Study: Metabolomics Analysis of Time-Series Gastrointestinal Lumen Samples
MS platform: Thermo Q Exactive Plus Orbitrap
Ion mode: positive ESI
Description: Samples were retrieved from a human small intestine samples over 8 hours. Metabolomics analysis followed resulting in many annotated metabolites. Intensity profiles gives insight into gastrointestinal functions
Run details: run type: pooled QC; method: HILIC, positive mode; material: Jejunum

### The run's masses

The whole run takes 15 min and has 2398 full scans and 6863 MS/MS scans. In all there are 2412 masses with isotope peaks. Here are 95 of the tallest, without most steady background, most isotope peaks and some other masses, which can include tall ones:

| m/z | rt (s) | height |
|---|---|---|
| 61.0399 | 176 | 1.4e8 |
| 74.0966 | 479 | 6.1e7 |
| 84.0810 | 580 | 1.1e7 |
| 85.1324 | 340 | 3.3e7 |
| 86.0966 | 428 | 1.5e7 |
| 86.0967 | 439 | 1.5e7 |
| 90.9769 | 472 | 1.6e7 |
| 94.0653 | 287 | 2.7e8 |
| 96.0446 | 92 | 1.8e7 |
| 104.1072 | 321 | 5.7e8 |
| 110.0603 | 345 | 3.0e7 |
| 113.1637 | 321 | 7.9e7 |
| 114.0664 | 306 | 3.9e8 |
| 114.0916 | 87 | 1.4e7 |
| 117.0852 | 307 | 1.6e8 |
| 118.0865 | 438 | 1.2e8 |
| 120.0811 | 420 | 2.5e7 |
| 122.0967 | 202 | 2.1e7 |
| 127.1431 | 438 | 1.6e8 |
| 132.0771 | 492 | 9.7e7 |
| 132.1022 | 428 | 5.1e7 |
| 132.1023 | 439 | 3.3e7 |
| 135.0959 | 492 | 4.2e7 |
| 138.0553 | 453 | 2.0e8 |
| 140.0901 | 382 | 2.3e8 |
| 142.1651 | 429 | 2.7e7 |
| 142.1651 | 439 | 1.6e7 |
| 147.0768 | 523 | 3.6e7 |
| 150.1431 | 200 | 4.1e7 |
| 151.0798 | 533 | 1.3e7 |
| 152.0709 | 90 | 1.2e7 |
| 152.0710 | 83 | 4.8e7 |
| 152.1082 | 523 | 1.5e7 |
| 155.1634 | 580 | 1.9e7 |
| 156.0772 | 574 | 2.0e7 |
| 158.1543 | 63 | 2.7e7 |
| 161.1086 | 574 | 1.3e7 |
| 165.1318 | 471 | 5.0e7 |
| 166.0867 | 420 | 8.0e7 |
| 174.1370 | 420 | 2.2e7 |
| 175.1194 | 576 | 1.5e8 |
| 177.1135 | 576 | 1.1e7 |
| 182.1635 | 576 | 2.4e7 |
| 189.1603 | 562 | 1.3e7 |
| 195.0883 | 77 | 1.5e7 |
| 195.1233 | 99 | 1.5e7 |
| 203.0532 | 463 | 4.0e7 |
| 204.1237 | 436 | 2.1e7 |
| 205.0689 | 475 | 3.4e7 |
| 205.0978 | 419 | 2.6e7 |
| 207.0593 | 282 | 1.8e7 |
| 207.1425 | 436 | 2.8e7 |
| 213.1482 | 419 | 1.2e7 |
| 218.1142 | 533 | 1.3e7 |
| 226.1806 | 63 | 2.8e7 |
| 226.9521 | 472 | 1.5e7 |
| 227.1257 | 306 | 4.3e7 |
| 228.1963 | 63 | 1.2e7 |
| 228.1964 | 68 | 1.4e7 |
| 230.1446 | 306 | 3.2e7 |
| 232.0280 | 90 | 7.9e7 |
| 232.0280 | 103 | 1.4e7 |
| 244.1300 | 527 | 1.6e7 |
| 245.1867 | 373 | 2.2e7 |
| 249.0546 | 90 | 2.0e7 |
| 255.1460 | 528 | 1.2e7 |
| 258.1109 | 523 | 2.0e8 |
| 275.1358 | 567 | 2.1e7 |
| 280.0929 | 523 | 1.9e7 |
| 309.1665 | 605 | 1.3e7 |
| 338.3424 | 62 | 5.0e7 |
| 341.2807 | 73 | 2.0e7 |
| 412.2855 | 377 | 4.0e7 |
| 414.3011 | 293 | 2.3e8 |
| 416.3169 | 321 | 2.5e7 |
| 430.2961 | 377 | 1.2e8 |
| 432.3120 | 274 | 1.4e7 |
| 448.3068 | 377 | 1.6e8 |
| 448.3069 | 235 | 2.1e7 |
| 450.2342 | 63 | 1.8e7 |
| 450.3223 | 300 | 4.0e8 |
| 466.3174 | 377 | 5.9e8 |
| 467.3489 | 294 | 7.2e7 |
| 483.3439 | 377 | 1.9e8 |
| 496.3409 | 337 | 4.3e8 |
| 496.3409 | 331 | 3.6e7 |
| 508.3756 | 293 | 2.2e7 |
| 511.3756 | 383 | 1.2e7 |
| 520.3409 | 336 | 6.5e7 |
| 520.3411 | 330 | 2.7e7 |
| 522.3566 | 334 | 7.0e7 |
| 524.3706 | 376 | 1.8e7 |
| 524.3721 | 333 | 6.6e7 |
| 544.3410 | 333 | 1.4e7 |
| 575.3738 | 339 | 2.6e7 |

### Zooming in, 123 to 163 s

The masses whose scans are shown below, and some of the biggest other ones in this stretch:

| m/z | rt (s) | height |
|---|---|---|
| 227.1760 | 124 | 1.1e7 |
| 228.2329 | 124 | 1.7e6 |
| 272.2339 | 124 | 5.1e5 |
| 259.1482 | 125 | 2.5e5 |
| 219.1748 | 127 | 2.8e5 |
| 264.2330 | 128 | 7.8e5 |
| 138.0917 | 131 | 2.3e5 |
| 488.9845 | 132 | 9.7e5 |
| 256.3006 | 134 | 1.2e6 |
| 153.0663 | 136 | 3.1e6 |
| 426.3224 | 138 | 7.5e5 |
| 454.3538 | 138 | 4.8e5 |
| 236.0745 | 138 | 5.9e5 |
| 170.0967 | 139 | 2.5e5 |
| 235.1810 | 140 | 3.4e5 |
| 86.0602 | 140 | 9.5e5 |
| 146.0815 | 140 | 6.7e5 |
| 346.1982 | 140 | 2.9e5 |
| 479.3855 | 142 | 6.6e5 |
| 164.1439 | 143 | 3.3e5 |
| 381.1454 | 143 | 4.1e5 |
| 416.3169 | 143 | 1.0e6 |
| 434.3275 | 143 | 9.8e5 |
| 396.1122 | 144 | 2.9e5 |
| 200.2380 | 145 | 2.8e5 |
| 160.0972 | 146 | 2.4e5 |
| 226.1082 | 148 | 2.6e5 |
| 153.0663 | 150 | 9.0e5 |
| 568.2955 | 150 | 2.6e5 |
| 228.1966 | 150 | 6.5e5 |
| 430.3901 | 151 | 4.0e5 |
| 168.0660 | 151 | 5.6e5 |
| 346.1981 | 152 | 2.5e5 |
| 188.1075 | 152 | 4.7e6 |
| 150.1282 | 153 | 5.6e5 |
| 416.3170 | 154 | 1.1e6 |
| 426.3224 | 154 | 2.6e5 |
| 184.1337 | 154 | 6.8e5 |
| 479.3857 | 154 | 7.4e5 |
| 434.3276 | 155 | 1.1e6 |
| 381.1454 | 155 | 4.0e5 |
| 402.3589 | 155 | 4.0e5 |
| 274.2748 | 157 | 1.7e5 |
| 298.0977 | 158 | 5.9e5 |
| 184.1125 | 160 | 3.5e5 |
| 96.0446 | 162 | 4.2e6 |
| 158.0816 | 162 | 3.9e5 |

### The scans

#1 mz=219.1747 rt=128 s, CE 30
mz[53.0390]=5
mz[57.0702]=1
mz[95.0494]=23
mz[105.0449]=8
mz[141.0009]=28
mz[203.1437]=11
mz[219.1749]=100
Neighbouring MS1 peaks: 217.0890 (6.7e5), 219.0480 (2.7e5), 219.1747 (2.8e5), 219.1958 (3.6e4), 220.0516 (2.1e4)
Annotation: The ion is C15H23O+. The spectrum may be mixed.
Peak assignments: 53.0390 C4H5+ (loss of C11H18O) | 57.0702 C4H9+ (loss of C11H14O) | 95.0494 C6H7O+ (loss of C9H16) | 203.1437 C14H19O+ (loss of CH4) | 219.1749 precursor

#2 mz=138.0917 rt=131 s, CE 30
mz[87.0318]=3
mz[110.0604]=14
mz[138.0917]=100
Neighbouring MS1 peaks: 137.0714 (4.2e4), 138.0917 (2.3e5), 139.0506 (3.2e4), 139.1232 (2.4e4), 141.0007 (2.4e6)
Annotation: Ion C8H12NO+, likely [M+H]+ of C8H11NO; structure open. A better scan would help confirm this.
Peak assignments: 110.0604 C6H8NO+ (loss of C2H4) | 138.0917 precursor
Ranked candidates: 0.13 p-phenetidine, CCOc1ccc(N)cc1 as [M+H]+ | 0.06 o-phenetidine, CCOc1ccccc1N as [M+H]+ | 0.03 3-ethoxy-1-methylpyridin-1-ium, CCOc1ccc[n+](C)c1 as [M]+ | 0.78 something else

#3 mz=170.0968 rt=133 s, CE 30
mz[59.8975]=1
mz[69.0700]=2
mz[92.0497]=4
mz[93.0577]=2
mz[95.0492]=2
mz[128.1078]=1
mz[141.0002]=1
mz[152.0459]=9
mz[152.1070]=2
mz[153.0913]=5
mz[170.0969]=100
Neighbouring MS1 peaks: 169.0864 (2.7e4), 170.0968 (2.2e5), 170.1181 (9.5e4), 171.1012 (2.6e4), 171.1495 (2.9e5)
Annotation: The ion is C12H12N+. A better scan would help confirm this.

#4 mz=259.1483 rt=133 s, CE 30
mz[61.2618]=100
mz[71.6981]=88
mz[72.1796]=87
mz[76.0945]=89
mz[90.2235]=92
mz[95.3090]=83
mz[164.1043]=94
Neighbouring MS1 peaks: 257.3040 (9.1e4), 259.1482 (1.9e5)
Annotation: Best ion formula, uncertain: C12H23N2O2S+. A better scan would help confirm this. Some main peaks are unassigned, so the spectrum may be mixed.

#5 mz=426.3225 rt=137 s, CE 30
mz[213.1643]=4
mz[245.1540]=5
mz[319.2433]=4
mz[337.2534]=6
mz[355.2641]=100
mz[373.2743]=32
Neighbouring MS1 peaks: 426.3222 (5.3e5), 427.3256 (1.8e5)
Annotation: cholic acid, C24H40O5, [M+NH4]+, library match (level 2). SMILES CC(CCC(=O)O)C1CCC2C3C(O)CC4CC(O)CCC4(C)C3CC(O)C12C.
Peak assignments: 213.1643 C16H21+ | 337.2534 C24H33O+ | 355.2641 C24H35O2+ | 373.2743 C24H37O3+ (loss of 2 H2O + NH3)

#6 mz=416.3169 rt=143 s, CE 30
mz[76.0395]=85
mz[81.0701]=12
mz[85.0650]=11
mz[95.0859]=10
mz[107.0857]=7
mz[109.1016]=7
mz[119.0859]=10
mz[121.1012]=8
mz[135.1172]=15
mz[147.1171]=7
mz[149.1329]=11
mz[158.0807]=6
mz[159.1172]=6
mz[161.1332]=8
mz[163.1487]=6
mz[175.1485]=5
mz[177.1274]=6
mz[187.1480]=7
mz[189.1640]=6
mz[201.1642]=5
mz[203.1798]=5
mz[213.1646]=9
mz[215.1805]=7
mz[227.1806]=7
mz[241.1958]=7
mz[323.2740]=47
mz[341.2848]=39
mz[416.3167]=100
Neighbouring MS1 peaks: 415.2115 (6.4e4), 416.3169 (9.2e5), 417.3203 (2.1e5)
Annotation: The ion is C26H42NO3+. Class: Steroids and steroid derivatives.
Peak assignments: 76.0395 C2H6NO2+ | 81.0701 C6H9+ | 85.0650 C5H9O+ | 95.0859 C7H11+ | 107.0857 C8H11+ | 109.1016 C8H13+ | 119.0859 C9H11+ | 121.1012 C9H13+ | 135.1172 C10H15+ | 147.1171 C11H15+ | 149.1329 C11H17+ | 158.0807 C7H12NO3+ | 159.1172 C12H15+ | 161.1332 C12H17+ | 163.1487 C12H19+ | 175.1485 C13H19+ | 177.1274 C12H17O+ | 187.1480 C14H19+ | 189.1640 C14H21+ | 201.1642 C15H21+ | 203.1798 C15H23+ | 213.1646 C16H21+ | 215.1805 C16H23+ | 227.1806 C17H23+ (loss of C9H19NO3) | 241.1958 C18H25+ (loss of C8H17NO3) | 323.2740 C24H35+ (loss of C2H7NO3) | 341.2848 C24H37O+ (loss of C2H5NO2) | 416.3167 precursor

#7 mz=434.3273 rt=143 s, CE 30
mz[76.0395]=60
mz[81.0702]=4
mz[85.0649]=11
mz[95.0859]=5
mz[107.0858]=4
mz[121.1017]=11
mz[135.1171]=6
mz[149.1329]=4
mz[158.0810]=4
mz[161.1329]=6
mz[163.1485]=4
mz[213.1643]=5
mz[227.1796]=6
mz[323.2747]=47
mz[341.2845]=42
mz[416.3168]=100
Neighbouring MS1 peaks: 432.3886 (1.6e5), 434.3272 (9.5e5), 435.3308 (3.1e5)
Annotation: C26H43NO4, [M+H]+: Glycolithocholic acid or an isomer (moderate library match). CC(CCC(=O)NCC(=O)O)C1CCC2C3CCC4CC(O)CCC4(C)C3CCC12C.
Peak assignments: 76.0395 C2H6NO2+ | 81.0702 C6H9+ | 85.0649 C5H9O+ | 95.0859 C7H11+ | 107.0858 C8H11+ | 121.1017 C9H13+ | 135.1171 C10H15+ | 149.1329 C11H17+ | 158.0810 C7H12NO3+ | 161.1329 C12H17+ | 163.1485 C12H19+ | 213.1643 C16H21+ | 227.1796 C17H23+ | 323.2747 C24H35+ | 341.2845 C24H37O+ (loss of C2H7NO3) | 416.3168 C26H42NO3+ (loss of H2O)

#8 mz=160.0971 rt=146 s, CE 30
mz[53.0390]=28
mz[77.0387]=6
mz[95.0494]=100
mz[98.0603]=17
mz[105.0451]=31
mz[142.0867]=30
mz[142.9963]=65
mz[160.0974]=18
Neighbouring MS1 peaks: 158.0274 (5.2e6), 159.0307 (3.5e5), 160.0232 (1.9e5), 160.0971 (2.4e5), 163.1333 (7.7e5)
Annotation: Ion C7H14NO3+, likely [M+H]+ of C7H13NO3; structure open.
Peak assignments: 53.0390 C4H5+ (loss of C3H9NO3) | 77.0387 C6H5+ | 95.0494 C6H7O+ | 98.0603 C5H8NO+ (loss of C2H6O2) | 142.0867 C7H12NO2+ (loss of H2O) | 160.0974 precursor
Ranked candidates for C7H13NO3 [M+H]+: 0.13 calystegine A3, OC1CC2CCC(O)(N2)C1O | 0.08 8-azabicyclo[3.2.1]octane-1,2,7-triol, OC1CCC2CC(O)C1(O)N2 | 0.79 something else

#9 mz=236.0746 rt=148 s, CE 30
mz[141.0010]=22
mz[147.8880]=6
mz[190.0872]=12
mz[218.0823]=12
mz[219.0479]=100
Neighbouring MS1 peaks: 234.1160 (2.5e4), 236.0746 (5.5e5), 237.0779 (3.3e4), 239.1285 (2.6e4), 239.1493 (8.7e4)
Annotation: Likely Diphenylsulfone, O=S(=O)(c1ccccc1)c1ccccc1 (C12H10O2S, [M+NH4]+).
Peak assignments: 141.0010 C6H5O2S+ (loss of C6H9N) | 190.0872 C11H12NO2+ (loss of CH2S) | 219.0479 C12H11O2S+ (loss of NH3)
Ranked candidates for C12H10O2S [M+NH4]+: 0.89 Diphenylsulfone, O=S(=O)(c1ccccc1)c1ccccc1 | 0.11 something else

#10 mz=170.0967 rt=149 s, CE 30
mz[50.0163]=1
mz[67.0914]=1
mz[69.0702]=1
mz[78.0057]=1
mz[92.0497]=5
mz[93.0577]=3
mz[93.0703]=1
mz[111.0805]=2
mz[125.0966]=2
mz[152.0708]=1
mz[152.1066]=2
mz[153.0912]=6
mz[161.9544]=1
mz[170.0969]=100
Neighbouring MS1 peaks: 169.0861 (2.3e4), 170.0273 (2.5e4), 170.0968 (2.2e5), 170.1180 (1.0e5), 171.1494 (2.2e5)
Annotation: The ion is C12H12N+.

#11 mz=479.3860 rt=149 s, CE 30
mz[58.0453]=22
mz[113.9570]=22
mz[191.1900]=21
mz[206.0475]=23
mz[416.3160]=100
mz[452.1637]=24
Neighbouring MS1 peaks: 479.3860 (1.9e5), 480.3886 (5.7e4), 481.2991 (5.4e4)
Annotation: Best ion formula, uncertain: C28H51N2O4+. A better scan would help confirm this.

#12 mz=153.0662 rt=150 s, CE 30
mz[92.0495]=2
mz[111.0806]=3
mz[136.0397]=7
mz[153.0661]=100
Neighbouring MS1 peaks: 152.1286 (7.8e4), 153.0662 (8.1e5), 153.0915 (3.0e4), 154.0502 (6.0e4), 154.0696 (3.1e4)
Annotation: [M+H]+ of C7H8N2O2; best candidate, uncertain: N1-Methyl-4-pyridone-3-carboxamide, Cn1ccc(=O)c(C(N)=O)c1.
Peak assignments: 92.0495 C6H6N+ (loss of CH3NO2) | 136.0397 C7H6NO2+ (loss of NH3) | 153.0661 precursor
Ranked candidates for C7H8N2O2 [M+H]+: 0.64 N1-Methyl-4-pyridone-3-carboxamide, Cn1ccc(=O)c(C(N)=O)c1 | 0.06 3,4-Diaminobenzoic acid, Nc1ccc(C(=O)O)cc1N | 0.05 4-Hydrazinobenzoic acid, NNc1ccc(C(=O)O)cc1 | 0.25 something else

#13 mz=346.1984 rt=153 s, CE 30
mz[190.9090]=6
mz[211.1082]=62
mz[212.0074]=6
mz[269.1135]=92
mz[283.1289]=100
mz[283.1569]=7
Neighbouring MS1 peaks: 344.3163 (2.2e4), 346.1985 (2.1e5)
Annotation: Formula candidates: C15H28N3O6+, score 0.66. If right, neutral C15H27N3O6, [M+H]+. Under C15H28N3O6+: assigned product ions: 283.1289 C13H19N2O5+, 269.1135 C12H17N2O5+, 211.1082 C10H15N2O3+. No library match.

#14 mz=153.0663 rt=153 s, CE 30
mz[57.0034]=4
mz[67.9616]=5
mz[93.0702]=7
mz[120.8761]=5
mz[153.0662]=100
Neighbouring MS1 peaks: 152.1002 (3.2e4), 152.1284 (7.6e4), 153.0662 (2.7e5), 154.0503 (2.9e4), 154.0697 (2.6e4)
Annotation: The ion is C7H9N2O2+. A better scan would help confirm this.

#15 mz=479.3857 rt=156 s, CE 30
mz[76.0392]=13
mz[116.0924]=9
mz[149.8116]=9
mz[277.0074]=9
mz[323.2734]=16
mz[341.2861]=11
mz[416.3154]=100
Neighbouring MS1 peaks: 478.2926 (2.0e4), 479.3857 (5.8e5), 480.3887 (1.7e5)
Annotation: Best ion formula, uncertain: C28H51N2O4+.

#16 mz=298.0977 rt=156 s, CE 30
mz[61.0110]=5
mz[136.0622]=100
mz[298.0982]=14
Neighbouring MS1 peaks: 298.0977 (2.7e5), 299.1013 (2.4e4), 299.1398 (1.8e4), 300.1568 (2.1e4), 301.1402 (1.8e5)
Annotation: [M+H]+, C11H15N5O3S, CSCC1OC(n2cnc3c(N)ncnc32)C(O)C1O, 5'-methylthioadenosine [level 2].
Peak assignments: 61.0110 C2H5S+ | 136.0622 C5H6N5+ protonated adenine | 298.0982 precursor

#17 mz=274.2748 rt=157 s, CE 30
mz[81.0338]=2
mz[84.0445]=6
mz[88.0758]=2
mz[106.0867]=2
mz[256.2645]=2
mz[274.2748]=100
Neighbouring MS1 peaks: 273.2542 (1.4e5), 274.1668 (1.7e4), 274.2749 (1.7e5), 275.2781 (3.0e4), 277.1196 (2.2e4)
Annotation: The ion is C16H36NO2+.

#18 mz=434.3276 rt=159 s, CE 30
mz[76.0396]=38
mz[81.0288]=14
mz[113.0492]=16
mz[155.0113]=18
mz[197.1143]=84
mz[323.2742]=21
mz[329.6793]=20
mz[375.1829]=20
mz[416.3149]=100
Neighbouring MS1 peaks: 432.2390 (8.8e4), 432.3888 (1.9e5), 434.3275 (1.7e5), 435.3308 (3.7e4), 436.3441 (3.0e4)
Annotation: The ion is C26H44NO4+.

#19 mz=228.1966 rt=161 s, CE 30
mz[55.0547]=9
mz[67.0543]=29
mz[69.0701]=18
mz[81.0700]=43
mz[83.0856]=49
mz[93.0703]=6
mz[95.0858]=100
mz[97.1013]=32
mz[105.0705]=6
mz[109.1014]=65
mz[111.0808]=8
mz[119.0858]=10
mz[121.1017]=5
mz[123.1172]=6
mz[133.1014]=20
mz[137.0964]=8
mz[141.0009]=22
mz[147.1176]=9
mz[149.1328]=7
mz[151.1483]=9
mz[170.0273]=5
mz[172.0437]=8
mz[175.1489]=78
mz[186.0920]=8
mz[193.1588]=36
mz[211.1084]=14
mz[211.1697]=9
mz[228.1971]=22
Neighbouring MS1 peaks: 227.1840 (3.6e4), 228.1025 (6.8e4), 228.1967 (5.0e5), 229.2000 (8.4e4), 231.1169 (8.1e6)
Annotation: The ion is C13H26NO2+. Class: Fatty Acyls.
Peak assignments: 55.0547 C4H7+ (loss of C9H19NO2) | 67.0543 C5H7+ (loss of C8H19NO2) | 69.0701 C5H9+ (loss of C8H17NO2) | 81.0700 C6H9+ (loss of C7H17NO2) | 83.0856 C6H11+ (loss of C7H15NO2) | 93.0703 C7H9+ | 95.0858 C7H11+ (loss of C6H15NO2) | 97.1013 C7H13+ (loss of C6H13NO2) | 105.0705 C8H9+ | 109.1014 C8H13+ (loss of C5H13NO2) | 111.0808 C7H11O+ (loss of C6H15NO) | 119.0858 C9H11+ | 121.1017 C9H13+ | 123.1172 C9H15+ (loss of C4H11NO2) | 133.1014 C10H13+ | 147.1176 C11H15+ | 149.1328 C11H17+ | 151.1483 C11H19+ (loss of C2H7NO2) | 175.1489 C13H19+ (loss of 2 H2O + NH3) | 193.1588 C13H21O+ (loss of H2O + NH3) | 211.1697 C13H23O2+ (loss of NH3) | 228.1971 precursor

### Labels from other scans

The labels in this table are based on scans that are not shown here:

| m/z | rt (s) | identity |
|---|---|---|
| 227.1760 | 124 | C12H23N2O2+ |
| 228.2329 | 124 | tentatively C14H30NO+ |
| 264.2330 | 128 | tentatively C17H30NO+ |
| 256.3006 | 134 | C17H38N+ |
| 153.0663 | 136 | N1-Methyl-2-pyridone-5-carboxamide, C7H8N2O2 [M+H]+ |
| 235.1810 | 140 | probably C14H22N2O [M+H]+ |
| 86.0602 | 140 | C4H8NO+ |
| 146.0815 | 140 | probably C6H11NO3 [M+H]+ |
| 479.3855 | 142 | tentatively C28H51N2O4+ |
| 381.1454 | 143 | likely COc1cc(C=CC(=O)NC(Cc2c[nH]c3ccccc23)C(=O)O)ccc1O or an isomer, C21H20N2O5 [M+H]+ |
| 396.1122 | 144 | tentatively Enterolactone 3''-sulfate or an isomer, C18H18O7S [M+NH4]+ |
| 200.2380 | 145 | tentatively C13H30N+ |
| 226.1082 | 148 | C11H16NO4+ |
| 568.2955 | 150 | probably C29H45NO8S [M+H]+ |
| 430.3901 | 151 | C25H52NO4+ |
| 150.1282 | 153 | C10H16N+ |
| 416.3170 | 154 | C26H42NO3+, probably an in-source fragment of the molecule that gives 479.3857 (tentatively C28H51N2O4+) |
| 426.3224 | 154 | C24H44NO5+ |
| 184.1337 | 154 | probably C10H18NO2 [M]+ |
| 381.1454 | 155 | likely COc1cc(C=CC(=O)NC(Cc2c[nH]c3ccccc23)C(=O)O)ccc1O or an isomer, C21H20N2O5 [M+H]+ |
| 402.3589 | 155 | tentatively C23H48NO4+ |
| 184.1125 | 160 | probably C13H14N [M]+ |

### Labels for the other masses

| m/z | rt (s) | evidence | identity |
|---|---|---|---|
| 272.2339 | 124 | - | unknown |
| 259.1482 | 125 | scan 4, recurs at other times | tentatively C12H23N2O2S+ (the spectrum may be mixed) (perhaps background, or a peak's tail) |
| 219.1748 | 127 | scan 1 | C15H23O+ (the spectrum may be mixed) |
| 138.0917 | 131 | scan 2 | probably C8H11NO [M+H]+ |
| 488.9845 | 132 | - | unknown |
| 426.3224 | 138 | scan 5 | putatively cholic acid, C24H40O5 [M+NH4]+ |
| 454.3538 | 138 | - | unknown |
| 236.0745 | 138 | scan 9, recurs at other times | likely Diphenylsulfone, C12H10O2S [M+NH4]+, usually a lab contaminant (perhaps background, or a peak's tail) |
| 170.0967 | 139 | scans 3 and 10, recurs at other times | probably C12H12N+ (perhaps background, or a peak's tail) |
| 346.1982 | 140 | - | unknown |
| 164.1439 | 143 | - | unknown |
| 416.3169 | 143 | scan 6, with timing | probably [M+H-H2O]+ of the molecule that gives 434.3275 (tentatively Glycolithocholic acid or an isomer) |
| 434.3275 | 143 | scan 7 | tentatively Glycolithocholic acid or an isomer, C26H43NO4 [M+H]+ |
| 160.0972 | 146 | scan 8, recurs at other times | probably C7H13NO3 [M+H]+ (perhaps background, or a peak's tail) |
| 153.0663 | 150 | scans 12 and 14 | tentatively N1-Methyl-4-pyridone-3-carboxamide, C7H8N2O2 [M+H]+ |
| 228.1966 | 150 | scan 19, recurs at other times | C13H26NO2+ (perhaps background, or a peak's tail) |
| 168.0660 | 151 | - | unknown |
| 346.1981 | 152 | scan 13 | unknown |
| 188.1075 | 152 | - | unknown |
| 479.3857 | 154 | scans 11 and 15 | tentatively C28H51N2O4+ |
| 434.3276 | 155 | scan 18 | probably C26H44NO4+ |
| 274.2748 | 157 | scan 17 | probably C16H36NO2+ |
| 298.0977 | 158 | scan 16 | putatively 5'-methylthioadenosine, C11H15N5O3S [M+H]+ |
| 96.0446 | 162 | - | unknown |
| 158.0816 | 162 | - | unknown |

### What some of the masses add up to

- At 143 s, 2 masses probably come from one molecule, tentatively Glycolithocholic acid or an isomer (C26H43NO4): 434.3275 [M+H]+ and 416.3169 [M+H-H2O]+.